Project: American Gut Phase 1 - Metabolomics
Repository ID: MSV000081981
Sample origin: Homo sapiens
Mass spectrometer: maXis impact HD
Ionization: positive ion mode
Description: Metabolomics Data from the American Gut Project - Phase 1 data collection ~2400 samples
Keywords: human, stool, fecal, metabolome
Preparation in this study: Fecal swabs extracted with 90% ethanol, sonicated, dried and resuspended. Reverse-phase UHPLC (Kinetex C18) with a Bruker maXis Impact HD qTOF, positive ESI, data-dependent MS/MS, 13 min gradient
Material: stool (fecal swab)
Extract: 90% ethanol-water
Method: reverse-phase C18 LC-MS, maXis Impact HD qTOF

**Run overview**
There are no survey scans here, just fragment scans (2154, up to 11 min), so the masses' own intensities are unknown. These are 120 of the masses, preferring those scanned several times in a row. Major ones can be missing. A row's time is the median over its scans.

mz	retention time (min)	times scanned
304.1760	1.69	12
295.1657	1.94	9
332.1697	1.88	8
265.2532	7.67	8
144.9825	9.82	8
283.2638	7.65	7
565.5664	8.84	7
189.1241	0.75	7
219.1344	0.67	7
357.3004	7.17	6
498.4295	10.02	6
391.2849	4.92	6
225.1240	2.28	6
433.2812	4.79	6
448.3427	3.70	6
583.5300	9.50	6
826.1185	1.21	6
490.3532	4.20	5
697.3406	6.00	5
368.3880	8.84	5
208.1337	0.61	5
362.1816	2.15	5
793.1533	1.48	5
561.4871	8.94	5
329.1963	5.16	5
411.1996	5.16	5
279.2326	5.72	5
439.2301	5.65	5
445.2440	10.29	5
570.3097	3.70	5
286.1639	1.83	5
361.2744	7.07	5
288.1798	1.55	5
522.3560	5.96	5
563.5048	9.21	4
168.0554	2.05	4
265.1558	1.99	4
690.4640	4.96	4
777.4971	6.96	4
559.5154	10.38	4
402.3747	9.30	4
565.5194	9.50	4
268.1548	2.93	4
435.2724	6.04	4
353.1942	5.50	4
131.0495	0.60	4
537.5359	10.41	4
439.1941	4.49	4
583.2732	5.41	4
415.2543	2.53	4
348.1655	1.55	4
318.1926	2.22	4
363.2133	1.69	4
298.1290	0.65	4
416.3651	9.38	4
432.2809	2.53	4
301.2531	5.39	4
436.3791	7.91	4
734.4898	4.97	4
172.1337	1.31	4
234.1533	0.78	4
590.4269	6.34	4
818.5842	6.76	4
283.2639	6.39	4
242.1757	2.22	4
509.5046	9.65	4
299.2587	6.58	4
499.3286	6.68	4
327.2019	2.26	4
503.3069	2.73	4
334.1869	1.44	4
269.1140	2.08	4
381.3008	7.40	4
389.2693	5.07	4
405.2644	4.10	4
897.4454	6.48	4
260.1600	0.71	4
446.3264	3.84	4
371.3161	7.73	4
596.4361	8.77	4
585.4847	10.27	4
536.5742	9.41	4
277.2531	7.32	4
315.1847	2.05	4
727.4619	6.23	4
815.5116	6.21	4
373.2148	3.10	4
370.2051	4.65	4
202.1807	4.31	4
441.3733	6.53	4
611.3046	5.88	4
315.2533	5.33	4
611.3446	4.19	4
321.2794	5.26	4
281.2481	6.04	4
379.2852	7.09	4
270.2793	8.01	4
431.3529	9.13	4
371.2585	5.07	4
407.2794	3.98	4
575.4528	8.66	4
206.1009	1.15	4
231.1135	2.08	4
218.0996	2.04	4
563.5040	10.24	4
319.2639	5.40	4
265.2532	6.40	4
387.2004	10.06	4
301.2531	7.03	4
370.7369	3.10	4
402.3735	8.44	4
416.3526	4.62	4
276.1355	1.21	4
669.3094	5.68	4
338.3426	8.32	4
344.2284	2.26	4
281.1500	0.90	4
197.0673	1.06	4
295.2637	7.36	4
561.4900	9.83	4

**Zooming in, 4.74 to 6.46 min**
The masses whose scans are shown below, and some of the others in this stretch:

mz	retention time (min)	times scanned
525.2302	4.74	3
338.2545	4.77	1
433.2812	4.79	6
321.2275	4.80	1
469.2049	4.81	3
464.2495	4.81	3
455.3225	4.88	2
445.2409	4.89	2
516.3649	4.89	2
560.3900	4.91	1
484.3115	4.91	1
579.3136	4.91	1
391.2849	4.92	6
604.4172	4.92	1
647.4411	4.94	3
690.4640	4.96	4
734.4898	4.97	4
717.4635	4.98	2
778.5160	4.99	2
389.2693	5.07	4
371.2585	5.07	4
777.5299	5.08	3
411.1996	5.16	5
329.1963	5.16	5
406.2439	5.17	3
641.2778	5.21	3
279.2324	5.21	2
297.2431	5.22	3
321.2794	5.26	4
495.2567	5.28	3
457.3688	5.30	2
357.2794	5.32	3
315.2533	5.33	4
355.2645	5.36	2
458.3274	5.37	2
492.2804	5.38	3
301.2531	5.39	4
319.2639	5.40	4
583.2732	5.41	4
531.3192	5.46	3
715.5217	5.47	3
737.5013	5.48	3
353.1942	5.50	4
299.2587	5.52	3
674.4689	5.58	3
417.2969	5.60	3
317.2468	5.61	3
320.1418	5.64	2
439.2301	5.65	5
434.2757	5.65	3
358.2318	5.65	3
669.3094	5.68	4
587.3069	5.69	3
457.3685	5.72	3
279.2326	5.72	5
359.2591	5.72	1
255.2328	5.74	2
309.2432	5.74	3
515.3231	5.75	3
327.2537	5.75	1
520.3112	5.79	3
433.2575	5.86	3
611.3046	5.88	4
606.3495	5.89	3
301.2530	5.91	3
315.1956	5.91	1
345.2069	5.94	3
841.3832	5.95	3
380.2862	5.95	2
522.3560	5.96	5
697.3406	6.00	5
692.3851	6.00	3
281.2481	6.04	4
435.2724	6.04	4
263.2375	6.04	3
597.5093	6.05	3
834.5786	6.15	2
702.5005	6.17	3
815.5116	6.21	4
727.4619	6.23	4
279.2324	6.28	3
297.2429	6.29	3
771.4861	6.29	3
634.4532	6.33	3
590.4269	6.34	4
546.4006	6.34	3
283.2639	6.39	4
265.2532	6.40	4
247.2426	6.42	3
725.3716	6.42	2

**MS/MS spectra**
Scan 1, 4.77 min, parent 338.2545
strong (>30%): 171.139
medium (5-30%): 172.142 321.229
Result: [M+NH4]+ of C16H32O6, probably 2-[2-[2-(2-hydroxyethoxy)ethoxy]ethoxy]ethyl octanoate, CCCCCCCC(=O)OCCOCCOCCOCCO. Likely class: Fatty Acyls.
Annotated peaks:
- m/z 171.139 C10H19O2+
Candidates for C16H32O6 [M+NH4]+, with the chance of each:
- 2-[2-[2-(2-hydroxyethoxy)ethoxy]ethoxy]ethyl octanoate, CCCCCCCC(=O)OCCOCCOCCOCCO 0.70
- CCCCC(CC)C(=O)OCCOCCOCCOCCO 0.04
- not listed 0.26

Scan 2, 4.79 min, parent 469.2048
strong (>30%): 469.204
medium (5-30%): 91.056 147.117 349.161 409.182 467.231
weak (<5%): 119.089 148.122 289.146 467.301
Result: Composition C21H34NaO10+; not identified further. This scan alone may not settle the call.

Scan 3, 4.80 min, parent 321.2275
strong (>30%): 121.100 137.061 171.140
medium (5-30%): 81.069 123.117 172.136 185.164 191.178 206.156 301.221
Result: Comes out with scan 1, and together they fit one molecule, C16H32O6, as [M+NH4]+ there and [M+H]+ here. The ion is then C16H33O6+.

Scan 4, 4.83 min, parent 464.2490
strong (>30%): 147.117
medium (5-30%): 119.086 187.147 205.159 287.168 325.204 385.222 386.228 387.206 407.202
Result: C21H38NO10+; most likely C21H34O10 as [M+NH4]+. No structure assigned. This scan alone may not settle the call.
Annotated peaks:
- m/z 385.222 C20H33O7+ (CH5NO3 lost)
- m/z 205.159 C14H21O+
- m/z 147.117 C11H15+
- m/z 119.086 C9H11+

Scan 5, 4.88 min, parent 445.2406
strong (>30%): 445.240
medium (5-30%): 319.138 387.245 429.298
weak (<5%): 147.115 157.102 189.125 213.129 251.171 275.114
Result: Composition C20H38NaO9+; not identified further. This scan alone may not settle the call.

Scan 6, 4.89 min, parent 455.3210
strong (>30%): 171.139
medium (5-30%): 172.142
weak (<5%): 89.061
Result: By mass alone: 171.139 C10H19O2+. Candidate ion formulas, none certain: C22H47O9+, score 0.18.

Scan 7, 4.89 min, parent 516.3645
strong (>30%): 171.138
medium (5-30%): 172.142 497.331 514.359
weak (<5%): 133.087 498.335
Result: By mass alone: 171.138 C10H19O2+. Candidate ion formulas, none certain: C26H50N3O7+, score 0.17.

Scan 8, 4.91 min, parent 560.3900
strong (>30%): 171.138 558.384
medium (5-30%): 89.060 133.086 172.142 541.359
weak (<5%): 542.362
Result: By mass alone: 171.138 C10H19O2+, 133.086 C6H13O3+, 89.060 C4H9O2+.

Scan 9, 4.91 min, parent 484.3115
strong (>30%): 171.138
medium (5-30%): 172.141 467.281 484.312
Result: Tentative composition C22H46NO10+. Another ion of the same compound would help confirm this.
Annotated peaks:
- m/z 484.312 precursor
- m/z 171.138 C10H19O2+

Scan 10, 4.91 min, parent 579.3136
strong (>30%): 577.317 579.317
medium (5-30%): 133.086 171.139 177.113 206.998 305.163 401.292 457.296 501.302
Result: By mass alone: 133.086 C6H13O3+. Commonly read as 133.086 (polyethylene glycol unit), though other structures fit.

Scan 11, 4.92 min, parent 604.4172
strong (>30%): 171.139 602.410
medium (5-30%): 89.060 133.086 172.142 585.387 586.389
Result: By mass alone: 171.139 C10H19O2+, 133.086 C6H13O3+, 89.060 C4H9O2+.

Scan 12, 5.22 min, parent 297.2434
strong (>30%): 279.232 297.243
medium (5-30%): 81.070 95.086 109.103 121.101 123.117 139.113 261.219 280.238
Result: C18H33O3+; most likely C18H32O3 as [M+H]+. No structure assigned.
Annotated peaks:
- m/z 297.243 precursor
- m/z 279.232 C18H31O2+ (H2O lost)
- m/z 139.113 C9H15O+ (C9H18O2 lost)
- m/z 123.117 C9H15+ (C9H18O3 lost)
- m/z 121.101 C9H13+ (C9H20O3 lost)
- m/z 95.086 C7H11+
- m/z 81.070 C6H9+

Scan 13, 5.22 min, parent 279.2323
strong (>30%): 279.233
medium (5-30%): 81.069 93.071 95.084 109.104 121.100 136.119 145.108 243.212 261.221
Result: Appears at about the same time as scan 12, and together they fit one molecule, C18H32O3, as [M+H]+ there and [M+H-H2O]+ here. The ion is then C18H31O2+.

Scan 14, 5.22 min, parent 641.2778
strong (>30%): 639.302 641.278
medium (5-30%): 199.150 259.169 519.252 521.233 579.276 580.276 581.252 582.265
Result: Tentative composition C29H46NaO14+. This scan alone may not settle the call.

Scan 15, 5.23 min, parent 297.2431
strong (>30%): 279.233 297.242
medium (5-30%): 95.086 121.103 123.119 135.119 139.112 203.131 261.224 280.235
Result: C18H33O3+; most likely C18H32O3 as [M+H]+. No structure assigned. This scan alone may not settle the call.
Annotated peaks:
- m/z 297.242 precursor
- m/z 279.233 C18H31O2+ (H2O lost)
- m/z 139.112 C9H15O+ (C9H18O2 lost)
- m/z 95.086 C7H11+

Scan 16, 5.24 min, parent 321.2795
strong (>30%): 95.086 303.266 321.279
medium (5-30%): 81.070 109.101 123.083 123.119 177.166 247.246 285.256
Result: Composition C21H37O2+; not identified further.

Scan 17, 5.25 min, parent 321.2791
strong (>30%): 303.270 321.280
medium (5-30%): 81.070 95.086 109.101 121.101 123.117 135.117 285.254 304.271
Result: Composition C21H37O2+; not identified further.

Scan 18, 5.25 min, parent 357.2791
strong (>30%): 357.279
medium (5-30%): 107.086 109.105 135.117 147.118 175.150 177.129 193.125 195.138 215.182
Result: Composition C24H37O2+; not identified further.

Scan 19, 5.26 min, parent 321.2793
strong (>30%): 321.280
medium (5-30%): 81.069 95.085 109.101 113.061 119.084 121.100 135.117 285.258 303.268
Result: Composition C21H37O2+; not identified further.

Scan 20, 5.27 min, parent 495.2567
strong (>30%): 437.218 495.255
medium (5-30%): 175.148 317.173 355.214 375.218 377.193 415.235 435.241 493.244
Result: Tentative composition C24H40NaO9+.

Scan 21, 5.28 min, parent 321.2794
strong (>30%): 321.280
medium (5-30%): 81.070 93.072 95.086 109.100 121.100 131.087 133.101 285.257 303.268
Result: Composition C21H37O2+; not identified further. This scan alone may not settle the call.

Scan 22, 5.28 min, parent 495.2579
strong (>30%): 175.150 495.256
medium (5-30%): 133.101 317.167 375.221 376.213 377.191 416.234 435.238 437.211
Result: Tentative composition C24H40NaO9+. This scan alone may not settle the call.

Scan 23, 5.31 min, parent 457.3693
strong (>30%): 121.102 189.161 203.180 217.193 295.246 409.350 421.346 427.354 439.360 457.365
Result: Losses from the precursor: H2O to 439.360. By mass alone: 121.102 C9H13+.

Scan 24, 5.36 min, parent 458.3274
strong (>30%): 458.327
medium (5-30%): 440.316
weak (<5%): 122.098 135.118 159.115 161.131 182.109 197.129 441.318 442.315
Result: Composition C28H44NO4+; not identified further.

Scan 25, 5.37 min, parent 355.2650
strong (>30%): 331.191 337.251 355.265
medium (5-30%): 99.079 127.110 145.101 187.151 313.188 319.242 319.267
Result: Tentative composition C24H35O2+. This scan alone may not settle the call.

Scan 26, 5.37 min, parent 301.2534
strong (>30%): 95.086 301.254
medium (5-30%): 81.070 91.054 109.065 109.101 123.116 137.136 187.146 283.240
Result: Tentative composition C21H33O+.

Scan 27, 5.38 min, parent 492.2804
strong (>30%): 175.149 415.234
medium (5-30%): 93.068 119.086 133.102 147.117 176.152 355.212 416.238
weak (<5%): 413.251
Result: C23H42NO10+; most likely C23H38O10 as [M+NH4]+. No structure assigned.
Annotated peaks:
- m/z 415.234 C21H35O8+ (C2H7NO2 lost)
- m/z 355.212 C19H31O6+ (C4H11NO4 lost)
- m/z 175.149 C13H19+
- m/z 147.117 C11H15+
- m/z 133.102 C10H13+
- m/z 119.086 C9H11+
Candidates for C23H38O10 [M+NH4]+, with the chance of each:
- (4,6,7,9-tetraacetyloxy-5-propyldecan-2-yl) acetate, CCCC(C(CC(C)OC(C)=O)OC(C)=O)C(OC(C)=O)C(CC(C)OC(C)=O)OC(C)=O 0.09
- CCCC(CC(CC(CC(CC(C)OC(C)=O)OC(C)=O)OC(C)=O)OC(C)=O)OC(C)=O (in silico) 0.05
- not listed 0.86

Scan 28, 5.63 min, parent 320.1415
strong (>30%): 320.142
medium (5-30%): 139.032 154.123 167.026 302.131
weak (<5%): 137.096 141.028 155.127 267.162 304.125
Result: Tentative composition C18H23ClNO2+.
Annotated peaks:
- m/z 320.142 precursor
- m/z 302.131 C18H21ClNO+ (H2O lost)
- m/z 267.162 C18H21NO+•
- m/z 167.026 C9H8ClO+ (C9H15NO lost)
- m/z 154.123 C9H16NO+ (C9H7ClO lost)
- m/z 139.032 C8H8Cl+ (C10H15NO2 lost)
- m/z 137.096 C9H13O+ (C9H10ClNO lost)

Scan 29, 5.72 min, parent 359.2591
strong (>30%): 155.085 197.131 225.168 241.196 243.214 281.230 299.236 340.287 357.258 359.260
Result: Unassigned.

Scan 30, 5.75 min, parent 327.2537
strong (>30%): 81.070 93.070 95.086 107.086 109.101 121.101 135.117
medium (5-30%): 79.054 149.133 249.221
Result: C19H35O4+; most likely C19H34O4 as [M+H]+. No structure assigned. Likely class: Fatty Acyls.
Annotated peaks:
- m/z 249.221 C17H29O+ (C2H6O3 lost)
- m/z 149.133 C11H17+ (C8H18O4 lost)
- m/z 135.117 C10H15+ (C9H20O4 lost)
- m/z 121.101 C9H13+
- m/z 109.101 C8H13+
- m/z 107.086 C8H11+
- m/z 95.086 C7H11+
- m/z 93.070 C7H9+
- m/z 81.070 C6H9+
- m/z 79.054 C6H7+

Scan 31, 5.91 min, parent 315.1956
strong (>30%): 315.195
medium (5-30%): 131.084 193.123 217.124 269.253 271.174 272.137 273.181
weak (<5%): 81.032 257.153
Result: Tentative composition C20H27O3+.

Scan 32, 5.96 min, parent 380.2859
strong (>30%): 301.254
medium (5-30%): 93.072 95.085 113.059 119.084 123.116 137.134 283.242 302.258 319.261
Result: Unassigned.

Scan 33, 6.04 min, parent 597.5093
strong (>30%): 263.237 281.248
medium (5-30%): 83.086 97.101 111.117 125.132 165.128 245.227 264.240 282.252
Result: Composition C36H69O6+; not identified further.
Annotated peaks:
- m/z 281.248 C18H33O2+
- m/z 263.237 C18H31O+
- m/z 245.227 C18H29+
- m/z 165.128 C11H17O+
- m/z 125.132 C9H17+
- m/z 111.117 C8H15+
- m/z 97.101 C7H13+
- m/z 83.086 C6H11+

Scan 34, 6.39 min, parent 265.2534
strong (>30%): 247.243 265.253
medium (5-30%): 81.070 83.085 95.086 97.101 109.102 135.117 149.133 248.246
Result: Composition C18H33O+; not identified further. Likely class: Fatty Acyls.
Annotated peaks:
- m/z 265.253 precursor
- m/z 247.243 C18H31+ (H2O lost)
- m/z 149.133 C11H17+ (C7H16O lost)
- m/z 135.117 C10H15+ (C8H18O lost)
- m/z 109.102 C8H13+ (C10H20O lost)
- m/z 97.101 C7H13+ (C11H20O lost)
- m/z 95.086 C7H11+ (C11H22O lost)
- m/z 83.085 C6H11+ (C12H22O lost)
- m/z 81.070 C6H9+ (C12H24O lost)

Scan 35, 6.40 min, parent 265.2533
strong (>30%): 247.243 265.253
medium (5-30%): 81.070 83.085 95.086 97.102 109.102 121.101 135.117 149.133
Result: Composition C18H33O+; not identified further. Likely class: Fatty Acyls.
Annotated peaks:
- m/z 265.253 precursor
- m/z 247.243 C18H31+ (H2O lost)
- m/z 149.133 C11H17+ (C7H16O lost)
- m/z 135.117 C10H15+ (C8H18O lost)
- m/z 121.101 C9H13+ (C9H20O lost)
- m/z 97.102 C7H13+ (C11H20O lost)
- m/z 95.086 C7H11+ (C11H22O lost)
- m/z 83.085 C6H11+ (C12H22O lost)
- m/z 81.070 C6H9+ (C12H24O lost)

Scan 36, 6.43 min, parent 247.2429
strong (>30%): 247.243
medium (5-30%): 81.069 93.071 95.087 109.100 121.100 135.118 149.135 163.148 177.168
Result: Tentative composition C18H31+. This scan alone may not settle the call.
Annotated peaks:
- m/z 247.243 precursor
- m/z 163.148 C12H19+ (C6H12 lost)
- m/z 135.118 C10H15+ (C8H16 lost)
- m/z 121.100 C9H13+ (C9H18 lost)
- m/z 93.071 C7H9+ (C11H22 lost)
- m/z 81.069 C6H9+ (C12H22 lost)

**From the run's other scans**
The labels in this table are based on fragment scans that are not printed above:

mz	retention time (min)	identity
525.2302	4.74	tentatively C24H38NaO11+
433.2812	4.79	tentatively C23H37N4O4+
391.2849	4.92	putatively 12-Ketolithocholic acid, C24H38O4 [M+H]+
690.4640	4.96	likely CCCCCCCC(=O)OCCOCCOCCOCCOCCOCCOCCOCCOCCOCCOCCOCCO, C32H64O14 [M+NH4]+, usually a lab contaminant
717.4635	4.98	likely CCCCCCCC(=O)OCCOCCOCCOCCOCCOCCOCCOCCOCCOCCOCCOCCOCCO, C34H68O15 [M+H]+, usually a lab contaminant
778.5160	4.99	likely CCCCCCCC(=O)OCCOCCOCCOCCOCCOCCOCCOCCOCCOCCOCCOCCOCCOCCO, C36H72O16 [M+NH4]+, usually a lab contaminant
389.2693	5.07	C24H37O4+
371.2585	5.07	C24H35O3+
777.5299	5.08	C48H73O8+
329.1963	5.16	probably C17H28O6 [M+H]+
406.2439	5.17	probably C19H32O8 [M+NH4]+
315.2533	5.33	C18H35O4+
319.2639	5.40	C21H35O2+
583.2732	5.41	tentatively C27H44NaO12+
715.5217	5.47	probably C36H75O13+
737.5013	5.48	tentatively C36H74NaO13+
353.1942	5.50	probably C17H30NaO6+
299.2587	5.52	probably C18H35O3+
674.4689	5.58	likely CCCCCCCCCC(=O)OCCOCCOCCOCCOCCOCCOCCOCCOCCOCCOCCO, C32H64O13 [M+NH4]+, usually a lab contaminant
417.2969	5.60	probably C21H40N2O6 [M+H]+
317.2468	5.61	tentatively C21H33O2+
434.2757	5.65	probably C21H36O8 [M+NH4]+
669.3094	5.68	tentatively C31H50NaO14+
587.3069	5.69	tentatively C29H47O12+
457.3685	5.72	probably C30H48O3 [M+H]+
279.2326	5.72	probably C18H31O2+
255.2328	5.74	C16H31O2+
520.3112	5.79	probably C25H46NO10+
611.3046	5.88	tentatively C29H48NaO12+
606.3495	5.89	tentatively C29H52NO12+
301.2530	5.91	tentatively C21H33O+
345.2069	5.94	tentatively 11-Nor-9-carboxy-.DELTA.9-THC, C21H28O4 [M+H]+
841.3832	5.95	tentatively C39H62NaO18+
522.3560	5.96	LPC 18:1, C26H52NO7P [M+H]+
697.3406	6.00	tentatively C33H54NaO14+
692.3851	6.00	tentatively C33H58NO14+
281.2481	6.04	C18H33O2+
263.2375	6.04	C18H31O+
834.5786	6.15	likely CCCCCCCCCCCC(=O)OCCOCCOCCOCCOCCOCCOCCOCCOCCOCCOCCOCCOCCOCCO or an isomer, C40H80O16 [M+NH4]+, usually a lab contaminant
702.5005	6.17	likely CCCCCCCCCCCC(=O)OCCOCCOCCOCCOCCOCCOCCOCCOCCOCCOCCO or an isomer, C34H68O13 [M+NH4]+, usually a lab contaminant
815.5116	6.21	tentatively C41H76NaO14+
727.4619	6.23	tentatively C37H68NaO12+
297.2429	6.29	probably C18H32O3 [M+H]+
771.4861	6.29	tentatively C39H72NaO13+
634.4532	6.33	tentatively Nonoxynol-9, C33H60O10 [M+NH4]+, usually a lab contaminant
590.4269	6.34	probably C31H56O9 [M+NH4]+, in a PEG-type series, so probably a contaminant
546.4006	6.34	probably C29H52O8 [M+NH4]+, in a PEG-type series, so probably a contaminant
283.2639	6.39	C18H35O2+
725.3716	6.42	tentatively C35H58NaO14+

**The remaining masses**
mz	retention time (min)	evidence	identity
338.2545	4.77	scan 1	likely 2-[2-[2-(2-hydroxyethoxy)ethoxy]ethoxy]ethyl octanoate, C16H32O6 [M+NH4]+, usually a lab contaminant
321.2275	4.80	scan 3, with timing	probably [M+H]+ of the molecule that gives 338.2545 (C16H32O6), usually a lab contaminant
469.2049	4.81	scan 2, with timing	probably [M+Na]+ of the molecule that gives 464.2495 (C21H34O10)
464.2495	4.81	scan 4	probably C21H34O10 [M+NH4]+
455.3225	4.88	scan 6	unknown
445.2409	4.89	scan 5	probably C20H38NaO9+
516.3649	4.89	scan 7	unknown
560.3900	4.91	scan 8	unknown
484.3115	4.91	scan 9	tentatively C22H46NO10+
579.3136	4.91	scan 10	unknown
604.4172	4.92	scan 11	unknown
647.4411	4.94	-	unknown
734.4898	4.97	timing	probably [M+NH4]+ of the molecule that gives 717.4635 (C34H68O15), usually a lab contaminant
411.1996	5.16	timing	probably [M+Na]+ of the molecule that gives 406.2439 (C19H32O8)
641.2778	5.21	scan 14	tentatively C29H46NaO14+
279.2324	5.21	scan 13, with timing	probably [M+H-H2O]+ of the molecule that gives 297.2431 (C18H32O3)
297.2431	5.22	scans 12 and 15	probably C18H32O3 [M+H]+
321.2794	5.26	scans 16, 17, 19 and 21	probably C21H37O2+
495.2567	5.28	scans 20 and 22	tentatively C24H40NaO9+
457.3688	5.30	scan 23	unknown
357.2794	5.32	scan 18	probably C24H37O2+
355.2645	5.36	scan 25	tentatively C24H35O2+
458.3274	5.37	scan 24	probably C28H44NO4+
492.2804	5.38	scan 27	probably C23H38O10 [M+NH4]+
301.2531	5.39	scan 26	tentatively C21H33O+
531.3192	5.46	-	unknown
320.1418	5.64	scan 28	tentatively C18H23ClNO2+
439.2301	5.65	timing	probably [M+Na]+ of the molecule that gives 434.2757 (C21H36O8)
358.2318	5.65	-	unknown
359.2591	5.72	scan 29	unknown
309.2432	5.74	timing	probably [M+H-H2O]+ of the molecule that gives 327.2537 (C19H34O4)
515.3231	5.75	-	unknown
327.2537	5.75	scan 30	probably C19H34O4 [M+H]+
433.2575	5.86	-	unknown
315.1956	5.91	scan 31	tentatively C20H27O3+
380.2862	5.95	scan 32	unknown
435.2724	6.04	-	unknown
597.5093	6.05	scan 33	C36H69O6+
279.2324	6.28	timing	probably [M+H-H2O]+ of the molecule that gives 297.2429 (C18H32O3)
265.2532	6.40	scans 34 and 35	C18H33O+
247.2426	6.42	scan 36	tentatively C18H31+

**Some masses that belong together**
- At 4.77 min, 2 masses probably come from one molecule, likely 2-[2-[2-(2-hydroxyethoxy)ethoxy]ethoxy]ethyl octanoate (C16H32O6), usually a lab contaminant: 338.2545 [M+NH4]+ and 321.2275 [M+H]+.
- At 4.81 min, 2 masses probably come from one molecule, C21H34O10: 464.2495 [M+NH4]+ and 469.2049 [M+Na]+.
- At 4.98 min, 2 masses probably come from one molecule, likely CCCCCCCC(=O)OCCOCCOCCOCCOCCOCCOCCOCCOCCOCCOCCOCCOCCO (C34H68O15), usually a lab contaminant: 717.4635 [M+H]+ and 734.4898 [M+NH4]+.
- At 5.17 min, 2 masses probably come from one molecule, C19H32O8: 406.2439 [M+NH4]+ and 411.1996 [M+Na]+.
- At 5.22 min, 2 masses probably come from one molecule, C18H32O3: 297.2431 [M+H]+ and 279.2324 [M+H-H2O]+.
- At 5.65 min, 2 masses probably come from one molecule, C21H36O8: 434.2757 [M+NH4]+ and 439.2301 [M+Na]+.
- At 5.75 min, 2 masses probably come from one molecule, C19H34O4: 327.2537 [M+H]+ and 309.2432 [M+H-H2O]+.
- At 6.29 min, 2 masses probably come from one molecule, C18H32O3: 297.2429 [M+H]+ and 279.2324 [M+H-H2O]+.